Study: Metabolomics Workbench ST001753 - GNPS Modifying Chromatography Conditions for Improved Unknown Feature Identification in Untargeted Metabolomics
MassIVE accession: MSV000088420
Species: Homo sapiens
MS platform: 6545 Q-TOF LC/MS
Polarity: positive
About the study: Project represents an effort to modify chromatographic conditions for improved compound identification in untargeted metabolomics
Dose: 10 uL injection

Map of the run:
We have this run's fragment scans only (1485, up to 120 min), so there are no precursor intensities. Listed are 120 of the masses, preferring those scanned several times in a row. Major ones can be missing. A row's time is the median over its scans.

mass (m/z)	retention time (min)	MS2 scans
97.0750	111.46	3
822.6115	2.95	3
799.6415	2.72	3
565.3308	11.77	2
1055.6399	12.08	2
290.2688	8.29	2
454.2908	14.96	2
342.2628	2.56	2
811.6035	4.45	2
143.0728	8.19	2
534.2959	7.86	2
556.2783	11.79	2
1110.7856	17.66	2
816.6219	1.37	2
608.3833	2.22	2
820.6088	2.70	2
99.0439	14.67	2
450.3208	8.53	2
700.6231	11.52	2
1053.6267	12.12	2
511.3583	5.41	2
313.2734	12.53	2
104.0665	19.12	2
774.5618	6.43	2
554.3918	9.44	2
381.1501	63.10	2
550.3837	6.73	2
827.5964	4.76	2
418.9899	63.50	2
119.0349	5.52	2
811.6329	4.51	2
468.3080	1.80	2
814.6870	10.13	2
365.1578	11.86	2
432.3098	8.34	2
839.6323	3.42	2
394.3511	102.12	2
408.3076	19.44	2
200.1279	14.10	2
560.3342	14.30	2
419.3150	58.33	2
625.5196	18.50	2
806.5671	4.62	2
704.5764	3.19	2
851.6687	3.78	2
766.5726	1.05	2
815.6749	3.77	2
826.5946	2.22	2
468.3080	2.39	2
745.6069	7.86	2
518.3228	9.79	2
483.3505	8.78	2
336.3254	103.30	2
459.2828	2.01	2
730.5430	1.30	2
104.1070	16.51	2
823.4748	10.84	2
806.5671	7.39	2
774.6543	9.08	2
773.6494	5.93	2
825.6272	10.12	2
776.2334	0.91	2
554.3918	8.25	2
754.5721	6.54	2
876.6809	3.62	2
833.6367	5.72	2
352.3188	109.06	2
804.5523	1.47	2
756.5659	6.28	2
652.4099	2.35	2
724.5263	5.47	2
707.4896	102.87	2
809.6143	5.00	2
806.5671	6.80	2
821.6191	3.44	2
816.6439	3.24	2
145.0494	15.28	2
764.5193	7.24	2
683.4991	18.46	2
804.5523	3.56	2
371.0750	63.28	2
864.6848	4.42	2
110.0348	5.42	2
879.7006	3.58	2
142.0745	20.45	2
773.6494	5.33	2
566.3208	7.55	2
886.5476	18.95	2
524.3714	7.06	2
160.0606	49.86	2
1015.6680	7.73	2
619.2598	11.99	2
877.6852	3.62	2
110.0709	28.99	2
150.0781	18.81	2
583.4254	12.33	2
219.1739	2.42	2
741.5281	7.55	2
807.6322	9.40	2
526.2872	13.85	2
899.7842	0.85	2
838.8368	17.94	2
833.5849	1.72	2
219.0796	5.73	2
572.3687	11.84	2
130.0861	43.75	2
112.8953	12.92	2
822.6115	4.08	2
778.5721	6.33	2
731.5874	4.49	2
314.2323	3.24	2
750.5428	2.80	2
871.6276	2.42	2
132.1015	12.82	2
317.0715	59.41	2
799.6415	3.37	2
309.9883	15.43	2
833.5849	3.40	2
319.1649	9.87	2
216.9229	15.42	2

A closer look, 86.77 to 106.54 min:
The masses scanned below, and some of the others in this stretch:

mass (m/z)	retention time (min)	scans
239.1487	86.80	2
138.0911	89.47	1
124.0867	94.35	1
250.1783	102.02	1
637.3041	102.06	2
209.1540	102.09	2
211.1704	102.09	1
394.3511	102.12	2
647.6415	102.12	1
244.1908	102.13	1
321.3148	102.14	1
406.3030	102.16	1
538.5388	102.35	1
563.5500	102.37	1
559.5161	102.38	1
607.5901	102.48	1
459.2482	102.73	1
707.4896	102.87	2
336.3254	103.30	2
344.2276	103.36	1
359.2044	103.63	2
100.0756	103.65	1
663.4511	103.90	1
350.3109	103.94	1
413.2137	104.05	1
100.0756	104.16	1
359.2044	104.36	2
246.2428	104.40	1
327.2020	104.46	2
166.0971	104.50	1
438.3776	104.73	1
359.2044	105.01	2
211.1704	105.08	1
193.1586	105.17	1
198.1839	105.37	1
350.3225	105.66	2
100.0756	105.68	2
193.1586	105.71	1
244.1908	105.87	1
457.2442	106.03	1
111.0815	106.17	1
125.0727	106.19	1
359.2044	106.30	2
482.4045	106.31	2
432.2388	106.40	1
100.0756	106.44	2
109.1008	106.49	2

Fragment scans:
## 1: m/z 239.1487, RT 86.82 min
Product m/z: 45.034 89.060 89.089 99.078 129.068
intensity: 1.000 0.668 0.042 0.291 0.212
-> [M+H]+ of C10H22O6; best candidate, uncertain: pentaethylene glycol, OCCOCCOCCOCCOCCO. A better scan would help confirm this.
Chance of each structure for C10H22O6 [M+H]+: pentaethylene glycol, OCCOCCOCCOCCOCCO: 61% | none of these: 39%
Assigned peaks: 45.034 C2H5O+ (loss of C8H18O5) | 89.060 C4H9O2+ (loss of C6H14O4)

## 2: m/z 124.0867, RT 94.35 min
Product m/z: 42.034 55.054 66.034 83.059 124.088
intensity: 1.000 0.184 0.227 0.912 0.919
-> Ion formula C6H10N3+; adduct and structure open.
Assigned peaks: 42.034 C2H4N+ (loss of C4H6N2) | 55.054 C4H7+ (loss of C2H3N3) | 66.034 C4H4N+ (loss of C2H6N2) | 124.088 C6H10N3+ (precursor)

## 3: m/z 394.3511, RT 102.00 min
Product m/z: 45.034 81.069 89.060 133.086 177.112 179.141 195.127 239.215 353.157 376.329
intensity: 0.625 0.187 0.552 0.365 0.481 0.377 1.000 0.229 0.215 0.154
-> Ion C21H48NO5+, likely [M+NH4]+ of C21H44O5; structure open.
Chance of each structure for C21H44O5 [M+NH4]+: 2-[2-[2-(2-tridecoxyethoxy)ethoxy]ethoxy]ethanol, CCCCCCCCCCCCCOCCOCCOCCOCCO: 38% | none of these: 62%
Assigned peaks: 45.034 C2H5O+ | 81.069 C6H9+

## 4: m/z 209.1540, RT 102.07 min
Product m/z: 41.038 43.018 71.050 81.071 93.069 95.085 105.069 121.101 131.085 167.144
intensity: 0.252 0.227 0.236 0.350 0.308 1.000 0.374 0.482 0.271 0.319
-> Tentative composition C13H21O2+.
Assigned peaks: 41.038 C3H5+ (loss of C10H16O2) | 43.018 C2H3O+ (loss of C11H18O) | 71.050 C4H7O+ (loss of C9H14O) | 81.071 C6H9+ (loss of C7H12O2) | 93.069 C7H9+ (loss of C6H12O2) | 95.085 C7H11+ (loss of C6H10O2) | 105.069 C8H9+ (loss of C5H12O2) | 121.101 C9H13+ (loss of C4H8O2) | 131.085 C10H11+ | 167.144 C11H19O+ (loss of C2H2O)

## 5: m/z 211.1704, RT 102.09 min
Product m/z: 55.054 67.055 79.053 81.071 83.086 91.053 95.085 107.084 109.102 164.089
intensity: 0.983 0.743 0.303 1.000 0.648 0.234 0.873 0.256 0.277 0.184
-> Ion formula C13H23O2+; adduct and structure open.
Assigned peaks: 55.054 C4H7+ (loss of C9H16O2) | 67.055 C5H7+ (loss of C8H16O2) | 81.071 C6H9+ (loss of C7H14O2) | 83.086 C6H11+ (loss of C7H12O2) | 91.053 C7H7+ | 95.085 C7H11+ (loss of C6H12O2)

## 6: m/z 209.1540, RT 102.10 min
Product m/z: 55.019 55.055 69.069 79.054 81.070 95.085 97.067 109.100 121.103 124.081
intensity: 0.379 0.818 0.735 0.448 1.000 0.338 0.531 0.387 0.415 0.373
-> Ion formula C13H21O2+; adduct and structure open.
Assigned peaks: 55.019 C3H3O+ (loss of C10H18O) | 55.055 C4H7+ (loss of C9H14O2) | 69.069 C5H9+ (loss of C8H12O2) | 79.054 C6H7+ (loss of C7H14O2) | 81.070 C6H9+ (loss of C7H12O2) | 95.085 C7H11+ (loss of C6H10O2) | 109.100 C8H13+ (loss of C5H8O2)

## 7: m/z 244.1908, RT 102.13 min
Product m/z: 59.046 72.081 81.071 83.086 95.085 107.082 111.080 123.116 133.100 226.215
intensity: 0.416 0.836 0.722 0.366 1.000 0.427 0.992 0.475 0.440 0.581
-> Ion formula C13H26NO3+; adduct and structure open.

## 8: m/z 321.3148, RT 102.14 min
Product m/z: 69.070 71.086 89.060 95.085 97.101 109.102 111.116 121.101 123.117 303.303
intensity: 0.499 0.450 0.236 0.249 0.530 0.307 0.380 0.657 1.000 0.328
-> Ion formula C22H41O+; adduct and structure open.
Assigned peaks: 69.070 C5H9+ | 71.086 C5H11+ | 95.085 C7H11+ | 97.101 C7H13+ | 109.102 C8H13+ | 111.116 C8H15+ | 121.101 C9H13+ | 123.117 C9H15+ (loss of C13H26O) | 303.303 C22H39+ (loss of H2O)

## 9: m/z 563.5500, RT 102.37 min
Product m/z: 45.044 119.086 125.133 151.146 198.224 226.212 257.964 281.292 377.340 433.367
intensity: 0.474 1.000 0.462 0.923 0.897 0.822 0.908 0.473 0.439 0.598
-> Tentative composition C36H71N2O2+. Much of the strong signal is not assigned to this ion.

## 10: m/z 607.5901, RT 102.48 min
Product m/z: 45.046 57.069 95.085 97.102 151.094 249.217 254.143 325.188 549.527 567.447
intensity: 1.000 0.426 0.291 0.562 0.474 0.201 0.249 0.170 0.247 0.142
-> Small ions: 95.085 C7H11+, 57.069 C4H9+.

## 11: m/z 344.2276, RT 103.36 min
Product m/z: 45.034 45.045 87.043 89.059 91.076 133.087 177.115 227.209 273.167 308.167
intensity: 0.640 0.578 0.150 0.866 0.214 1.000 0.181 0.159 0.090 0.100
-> Small ions: 91.076 C4H11O2+, 89.059 C4H9O2+, 87.043 C4H7O2+, 45.034 C2H5O+. Possible markers: 89.059 (polyethylene glycol unit).

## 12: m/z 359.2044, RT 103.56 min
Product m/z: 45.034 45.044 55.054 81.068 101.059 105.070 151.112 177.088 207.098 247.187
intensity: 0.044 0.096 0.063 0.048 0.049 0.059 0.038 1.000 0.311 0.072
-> Small ions: 105.070 C8H9+, 55.054 C4H7+.

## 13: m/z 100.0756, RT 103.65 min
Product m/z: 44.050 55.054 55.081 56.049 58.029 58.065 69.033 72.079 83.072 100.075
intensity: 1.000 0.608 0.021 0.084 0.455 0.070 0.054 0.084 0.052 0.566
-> Ion C5H10NO+, likely [M+H]+ of C5H9NO; structure open.
Assigned peaks: 44.050 C2H6N+ (loss of C3H4O) | 55.054 C4H7+ (loss of CH3NO) | 56.049 C3H6N+ (loss of C2H4O) | 58.029 C2H4NO+ (loss of C3H6) | 58.065 C3H8N+ (loss of C2H2O) | 69.033 C4H5O+ (loss of CH5N) | 100.075 C5H10NO+ (precursor)

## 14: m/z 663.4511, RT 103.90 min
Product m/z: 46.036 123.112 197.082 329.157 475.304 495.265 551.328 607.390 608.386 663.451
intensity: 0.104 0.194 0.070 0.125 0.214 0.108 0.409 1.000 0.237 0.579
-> Tentatively Tris(2,4-di-tert-butylphenyl)phosphate, CC(C)(C)c1ccc(OP(=O)(Oc2ccc(C(C)(C)C)cc2C(C)(C)C)Oc2ccc(C(C)(C)C)cc2C(C)(C)C)c(C(C)(C)C)c1 or a related isomer (C42H63O4P, [M+H]+). A better scan would help confirm this.
Chance of each structure for C42H63O4P [M+H]+: Tris(2,4-di-tert-butylphenyl)phosphate, CC(C)(C)c1ccc(OP(=O)(Oc2ccc(C(C)(C)C)cc2C(C)(C)C)Oc2ccc(C(C)(C)C)cc2C(C)(C)C)c(C(C)(C)C)c1: 33% | tris(3,5-ditert-butylphenyl) phosphate, CC(C)(C)c1cc(OP(=O)(Oc2cc(C(C)(C)C)cc(C(C)(C)C)c2)Oc2cc(C(C)(C)C)cc(C(C)(C)C)c2)cc(C(C)(C)C)c1: 8% | tris(3,4-ditert-butylphenyl) phosphate, CC(C)(C)c1ccc(OP(=O)(Oc2ccc(C(C)(C)C)c(C(C)(C)C)c2)Oc2ccc(C(C)(C)C)c(C(C)(C)C)c2)cc1C(C)(C)C: 5% | tris(2,5-ditert-butylphenyl) phosphate, CC(C)(C)c1ccc(C(C)(C)C)c(OP(=O)(Oc2cc(C(C)(C)C)ccc2C(C)(C)C)Oc2cc(C(C)(C)C)ccc2C(C)(C)C)c1: 4% | tris(2,3-ditert-butylphenyl) phosphate, CC(C)(C)c1cccc(OP(=O)(Oc2cccc(C(C)(C)C)c2C(C)(C)C)Oc2cccc(C(C)(C)C)c2C(C)(C)C)c1C(C)(C)C: 4% | none of these: 46%
Assigned peaks: 495.265 C30H40O4P+ (loss of C12H24) | 551.328 C34H48O4P+ (loss of C8H16) | 607.390 C38H56O4P+ (loss of C4H8) | 663.451 C42H64O4P+ (precursor)

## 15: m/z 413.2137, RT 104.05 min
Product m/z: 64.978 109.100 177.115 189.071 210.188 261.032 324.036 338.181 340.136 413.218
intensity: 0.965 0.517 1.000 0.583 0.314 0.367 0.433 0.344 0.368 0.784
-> Precursor loses C2H5NO2 to 338.181. Small ions: 109.100 C8H13+.

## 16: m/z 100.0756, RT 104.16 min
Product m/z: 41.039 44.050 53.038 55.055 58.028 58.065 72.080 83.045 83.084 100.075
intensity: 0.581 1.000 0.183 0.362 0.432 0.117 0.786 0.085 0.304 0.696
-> Ion C5H10NO+, likely [M+H]+ of C5H9NO; structure open.
Assigned peaks: 41.039 C3H5+ (loss of C2H5NO) | 44.050 C2H6N+ (loss of C3H4O) | 53.038 C4H5+ (loss of CH5NO) | 55.055 C4H7+ (loss of CH3NO) | 58.028 C2H4NO+ (loss of C3H6) | 58.065 C3H8N+ (loss of C2H2O) | 72.080 C4H10N+ (loss of CO) | 100.075 C5H10NO+ (precursor)

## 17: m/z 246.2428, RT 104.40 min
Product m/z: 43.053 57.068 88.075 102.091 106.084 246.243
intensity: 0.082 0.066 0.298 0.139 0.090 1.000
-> Ion formula C14H32NO2+; adduct and structure open.
Assigned peaks: 43.053 C3H7+ | 246.243 C14H32NO2+ (precursor)

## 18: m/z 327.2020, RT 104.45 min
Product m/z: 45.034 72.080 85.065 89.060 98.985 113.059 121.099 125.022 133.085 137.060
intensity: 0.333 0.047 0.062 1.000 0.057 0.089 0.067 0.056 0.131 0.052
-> [M+H]+ of C14H30O8; probably heptaethylene glycol, OCCOCCOCCOCCOCCOCCOCCO or a near isomer.
Chance of each structure for C14H30O8 [M+H]+: heptaethylene glycol, OCCOCCOCCOCCOCCOCCOCCO: 44% | none of these: 56%
Assigned peaks: 45.034 C2H5O+ | 85.065 C5H9O+ | 89.060 C4H9O2+ | 113.059 C6H9O2+ | 125.022 C6H5O3+ | 133.085 C6H13O3+ (loss of C8H18O5) | 137.060 C8H9O2+

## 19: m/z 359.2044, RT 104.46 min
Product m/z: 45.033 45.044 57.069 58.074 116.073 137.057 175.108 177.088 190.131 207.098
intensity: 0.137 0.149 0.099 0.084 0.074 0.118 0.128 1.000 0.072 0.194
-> Small ions: 57.069 C4H9+, 45.033 C2H5O+.

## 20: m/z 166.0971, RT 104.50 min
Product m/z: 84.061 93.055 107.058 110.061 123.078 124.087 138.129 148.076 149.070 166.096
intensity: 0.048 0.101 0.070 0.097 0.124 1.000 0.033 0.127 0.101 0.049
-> Ion C8H12N3O+, likely [M+H]+ of C8H11N3O; structure open.
Chance of each structure for C8H11N3O [M+H]+: CC(=O)Nc1cc(C)cc(N)n1 (in silico): 7% | CC(=O)Nc1nc(N)ccc1C (in silico): 5% | CC(=O)Nc1ccc(C)c(N)n1 (in silico): 5% | N-(2,4-diaminophenyl)acetamide, CC(=O)Nc1ccc(N)cc1N: 4% | none of these: 79%
Assigned peaks: 123.078 C6H9N3+• | 124.087 C6H10N3+ (loss of C2H2O) | 149.070 C8H9N2O+ (loss of NH3) | 166.096 C8H12N3O+ (precursor)

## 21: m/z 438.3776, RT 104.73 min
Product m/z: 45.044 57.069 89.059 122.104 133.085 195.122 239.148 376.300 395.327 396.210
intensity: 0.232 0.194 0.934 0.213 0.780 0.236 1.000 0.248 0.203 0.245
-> Tentative composition C23H52NO6+.
Chance of each structure for C23H48O6 [M+NH4]+: 2-[2-[2-[2-(2-tridecoxyethoxy)ethoxy]ethoxy]ethoxy]ethanol, CCCCCCCCCCCCCOCCOCCOCCOCCOCCO: 10% | none of these: 90%
Assigned peaks: 57.069 C4H9+ | 195.122 C8H19O5+ | 239.148 C10H23O6+ (loss of C13H29N)

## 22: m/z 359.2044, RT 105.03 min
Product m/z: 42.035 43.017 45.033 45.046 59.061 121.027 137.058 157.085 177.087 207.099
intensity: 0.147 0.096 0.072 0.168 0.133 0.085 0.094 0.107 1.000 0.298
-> Small ions: 59.061 C2H7N2+, 45.033 C2H5O+, 43.017 C2H3O+.

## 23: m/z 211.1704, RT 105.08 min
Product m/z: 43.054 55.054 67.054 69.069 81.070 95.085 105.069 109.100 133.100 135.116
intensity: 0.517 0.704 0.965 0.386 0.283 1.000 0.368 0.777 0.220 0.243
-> Ion formula C13H23O2+; adduct and structure open.
Assigned peaks: 43.054 C3H7+ (loss of C10H16O2) | 55.054 C4H7+ (loss of C9H16O2) | 67.054 C5H7+ (loss of C8H16O2) | 81.070 C6H9+ (loss of C7H14O2) | 95.085 C7H11+ (loss of C6H12O2) | 105.069 C8H9+ | 109.100 C8H13+ (loss of C5H10O2) | 135.116 C10H15+ (loss of C3H8O2)

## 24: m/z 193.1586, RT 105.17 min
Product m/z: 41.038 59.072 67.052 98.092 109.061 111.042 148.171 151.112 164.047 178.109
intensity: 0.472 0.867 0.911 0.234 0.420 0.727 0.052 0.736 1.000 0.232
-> Tentative composition C13H21O+. A better scan would help confirm this. Much of the strong signal is not assigned to this ion.

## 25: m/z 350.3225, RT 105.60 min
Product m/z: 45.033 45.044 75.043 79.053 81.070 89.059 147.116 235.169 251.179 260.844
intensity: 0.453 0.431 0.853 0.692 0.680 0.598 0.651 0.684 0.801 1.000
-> Small ions: 147.116 C11H15+, 89.059 C4H9O2+, 81.070 C6H9+, 45.033 C2H5O+. Possible markers: 89.059 (polyethylene glycol unit).

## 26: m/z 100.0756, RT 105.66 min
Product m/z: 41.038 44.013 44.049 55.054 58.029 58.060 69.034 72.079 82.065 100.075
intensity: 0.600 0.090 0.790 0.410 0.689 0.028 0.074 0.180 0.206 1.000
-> Ion formula C5H10NO+; adduct and structure open.
Assigned peaks: 41.038 C3H5+ (loss of C2H5NO) | 44.013 CH2NO+ (loss of C4H8) | 44.049 C2H6N+ (loss of C3H4O) | 55.054 C4H7+ (loss of CH3NO) | 58.029 C2H4NO+ (loss of C3H6) | 69.034 C4H5O+ (loss of CH5N) | 82.065 C5H8N+ (loss of H2O) | 100.075 C5H10NO+ (precursor)

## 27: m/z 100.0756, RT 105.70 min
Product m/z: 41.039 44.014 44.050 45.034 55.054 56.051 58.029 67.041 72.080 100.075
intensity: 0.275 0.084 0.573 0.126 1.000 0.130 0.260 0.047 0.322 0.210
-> Ion C5H10NO+, likely [M+H]+ of C5H9NO; structure open.
Assigned peaks: 41.039 C3H5+ (loss of C2H5NO) | 44.014 CH2NO+ (loss of C4H8) | 44.050 C2H6N+ (loss of C3H4O) | 45.034 C2H5O+ (loss of C3H5N) | 55.054 C4H7+ (loss of CH3NO) | 58.029 C2H4NO+ (loss of C3H6) | 100.075 C5H10NO+ (precursor)

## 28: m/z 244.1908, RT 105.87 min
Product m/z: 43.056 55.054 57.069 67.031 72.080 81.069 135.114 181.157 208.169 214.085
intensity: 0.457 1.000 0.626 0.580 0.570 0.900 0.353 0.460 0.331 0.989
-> Tentative composition C13H26NO3+.

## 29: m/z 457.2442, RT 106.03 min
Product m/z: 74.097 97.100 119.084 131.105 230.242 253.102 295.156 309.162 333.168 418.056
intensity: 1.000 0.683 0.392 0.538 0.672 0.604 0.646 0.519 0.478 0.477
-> Small ions: 74.097 C4H12N+.

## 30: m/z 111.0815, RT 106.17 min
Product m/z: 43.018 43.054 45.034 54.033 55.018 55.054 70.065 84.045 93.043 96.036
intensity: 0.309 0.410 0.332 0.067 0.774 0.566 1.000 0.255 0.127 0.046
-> Precursor loses C4H8 to 55.018, C5H8 to 43.018. Small ions: 55.054 C4H7+, 55.018 C3H3O+, 45.034 C2H5O+, 43.054 C3H7+, 43.018 C2H3O+.

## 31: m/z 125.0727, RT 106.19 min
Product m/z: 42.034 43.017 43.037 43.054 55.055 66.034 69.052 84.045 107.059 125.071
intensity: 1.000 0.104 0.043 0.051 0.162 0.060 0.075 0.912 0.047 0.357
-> Ion formula C6H9N2O+; adduct and structure open.
Assigned peaks: 42.034 C2H4N+ (loss of C4H5NO) | 43.017 C2H3O+ (loss of C4H6N2) | 43.054 C3H7+ (loss of C3H2N2O) | 55.055 C4H7+ (loss of C2H2N2O) | 66.034 C4H4N+ (loss of C2H5NO) | 84.045 C4H6NO+ (loss of C2H3N) | 125.071 C6H9N2O+ (precursor)

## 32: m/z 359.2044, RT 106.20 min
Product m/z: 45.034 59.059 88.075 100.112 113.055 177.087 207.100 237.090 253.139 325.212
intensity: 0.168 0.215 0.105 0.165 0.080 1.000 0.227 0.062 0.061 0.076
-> Small ions: 100.112 C6H14N+, 88.075 C4H10NO+, 59.059 C2H7N2+, 45.034 C2H5O+.

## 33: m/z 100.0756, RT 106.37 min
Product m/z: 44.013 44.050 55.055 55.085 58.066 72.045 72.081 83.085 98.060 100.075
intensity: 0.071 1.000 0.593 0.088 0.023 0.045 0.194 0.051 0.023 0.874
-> Ion C5H10NO+, likely [M+H]+ of C5H9NO; structure open.
Assigned peaks: 44.013 CH2NO+ (loss of C4H8) | 44.050 C2H6N+ (loss of C3H4O) | 55.055 C4H7+ (loss of CH3NO) | 72.045 C3H6NO+ (loss of C2H4) | 72.081 C4H10N+ (loss of CO) | 100.075 C5H10NO+ (precursor)

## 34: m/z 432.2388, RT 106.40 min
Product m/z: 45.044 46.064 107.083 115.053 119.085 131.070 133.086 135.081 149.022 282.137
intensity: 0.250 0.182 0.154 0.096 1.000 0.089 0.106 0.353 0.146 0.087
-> Small ions: 133.086 C6H13O3+, 119.085 C9H11+, 46.064 C2H8N+.

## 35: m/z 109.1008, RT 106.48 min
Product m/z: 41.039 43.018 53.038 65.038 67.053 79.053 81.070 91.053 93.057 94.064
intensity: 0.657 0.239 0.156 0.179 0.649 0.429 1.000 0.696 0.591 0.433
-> Ion formula C8H13+; adduct and structure open.

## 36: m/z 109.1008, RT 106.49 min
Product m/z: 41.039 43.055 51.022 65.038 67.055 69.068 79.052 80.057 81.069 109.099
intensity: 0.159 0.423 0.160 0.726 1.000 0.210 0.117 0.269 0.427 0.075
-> Ion formula C8H13+; adduct and structure open.
Assigned peaks: 41.039 C3H5+ (loss of C5H8) | 43.055 C3H7+ (loss of C5H6) | 51.022 C4H3+ (loss of C4H10) | 65.038 C5H5+ (loss of C3H8) | 67.055 C5H7+ (loss of C3H6) | 81.069 C6H9+ (loss of C2H4)

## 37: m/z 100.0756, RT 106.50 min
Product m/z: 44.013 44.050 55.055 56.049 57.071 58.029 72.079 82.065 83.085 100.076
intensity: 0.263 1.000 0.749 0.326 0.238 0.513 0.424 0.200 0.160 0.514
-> Ion formula C5H10NO+; adduct and structure open.
Assigned peaks: 44.013 CH2NO+ (loss of C4H8) | 44.050 C2H6N+ (loss of C3H4O) | 55.055 C4H7+ (loss of CH3NO) | 56.049 C3H6N+ (loss of C2H4O) | 57.071 C4H9+ (loss of HNCO) | 58.029 C2H4NO+ (loss of C3H6) | 82.065 C5H8N+ (loss of H2O) | 100.076 C5H10NO+ (precursor)

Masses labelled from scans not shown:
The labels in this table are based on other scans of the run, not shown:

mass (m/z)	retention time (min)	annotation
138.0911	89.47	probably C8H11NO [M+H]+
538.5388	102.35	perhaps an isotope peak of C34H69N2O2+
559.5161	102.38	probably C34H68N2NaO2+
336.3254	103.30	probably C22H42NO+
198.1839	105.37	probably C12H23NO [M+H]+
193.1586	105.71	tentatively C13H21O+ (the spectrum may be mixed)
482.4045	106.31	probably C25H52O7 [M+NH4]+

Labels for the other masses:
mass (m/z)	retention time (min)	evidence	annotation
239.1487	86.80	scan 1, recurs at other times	tentatively pentaethylene glycol, C10H22O6 [M+H]+, usually a lab contaminant (perhaps background, or a peak's tail)
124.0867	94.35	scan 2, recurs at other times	C6H10N3+ (perhaps background, or a peak's tail)
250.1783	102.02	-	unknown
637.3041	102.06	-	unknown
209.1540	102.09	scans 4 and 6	tentatively C13H21O2+
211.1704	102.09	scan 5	C13H23O2+
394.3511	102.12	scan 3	probably C21H44O5 [M+NH4]+
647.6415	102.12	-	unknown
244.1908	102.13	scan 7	probably C13H26NO3+
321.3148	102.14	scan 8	C22H41O+
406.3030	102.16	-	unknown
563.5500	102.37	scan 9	tentatively C36H71N2O2+ (the spectrum may be mixed)
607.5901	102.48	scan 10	unknown
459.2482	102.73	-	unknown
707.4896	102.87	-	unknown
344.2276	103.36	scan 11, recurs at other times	unknown (perhaps background, or a peak's tail)
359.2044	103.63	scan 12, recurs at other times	unknown (perhaps background, or a peak's tail)
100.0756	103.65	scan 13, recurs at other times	probably C5H9NO [M+H]+ (perhaps background, or a peak's tail)
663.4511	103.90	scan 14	tentatively Tris(2,4-di-tert-butylphenyl)phosphate or an isomer, C42H63O4P [M+H]+, usually a lab contaminant
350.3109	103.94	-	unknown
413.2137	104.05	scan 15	unknown
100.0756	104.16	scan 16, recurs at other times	probably C5H9NO [M+H]+ (perhaps background, or a peak's tail)
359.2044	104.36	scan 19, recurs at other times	unknown (perhaps background, or a peak's tail)
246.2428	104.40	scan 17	C14H32NO2+
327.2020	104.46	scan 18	likely heptaethylene glycol or an isomer, C14H30O8 [M+H]+, usually a lab contaminant
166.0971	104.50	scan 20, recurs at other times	probably C8H11N3O [M+H]+ (perhaps background, or a peak's tail)
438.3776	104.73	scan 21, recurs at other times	tentatively C23H52NO6+ (perhaps background, or a peak's tail)
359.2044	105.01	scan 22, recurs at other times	unknown (perhaps background, or a peak's tail)
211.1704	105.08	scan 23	C13H23O2+
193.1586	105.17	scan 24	tentatively C13H21O+ (the spectrum may be mixed)
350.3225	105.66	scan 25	unknown
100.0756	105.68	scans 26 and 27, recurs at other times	probably C5H9NO [M+H]+ (perhaps background, or a peak's tail)
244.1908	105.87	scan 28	tentatively C13H26NO3+
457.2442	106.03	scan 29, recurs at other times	unknown (perhaps background, or a peak's tail)
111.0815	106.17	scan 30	unknown
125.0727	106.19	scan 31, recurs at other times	C6H9N2O+ (perhaps background, or a peak's tail)
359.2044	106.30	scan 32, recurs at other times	unknown (perhaps background, or a peak's tail)
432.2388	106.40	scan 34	unknown
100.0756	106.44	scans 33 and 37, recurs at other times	probably C5H9NO [M+H]+ (perhaps background, or a peak's tail)
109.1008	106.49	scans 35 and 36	probably C8H13+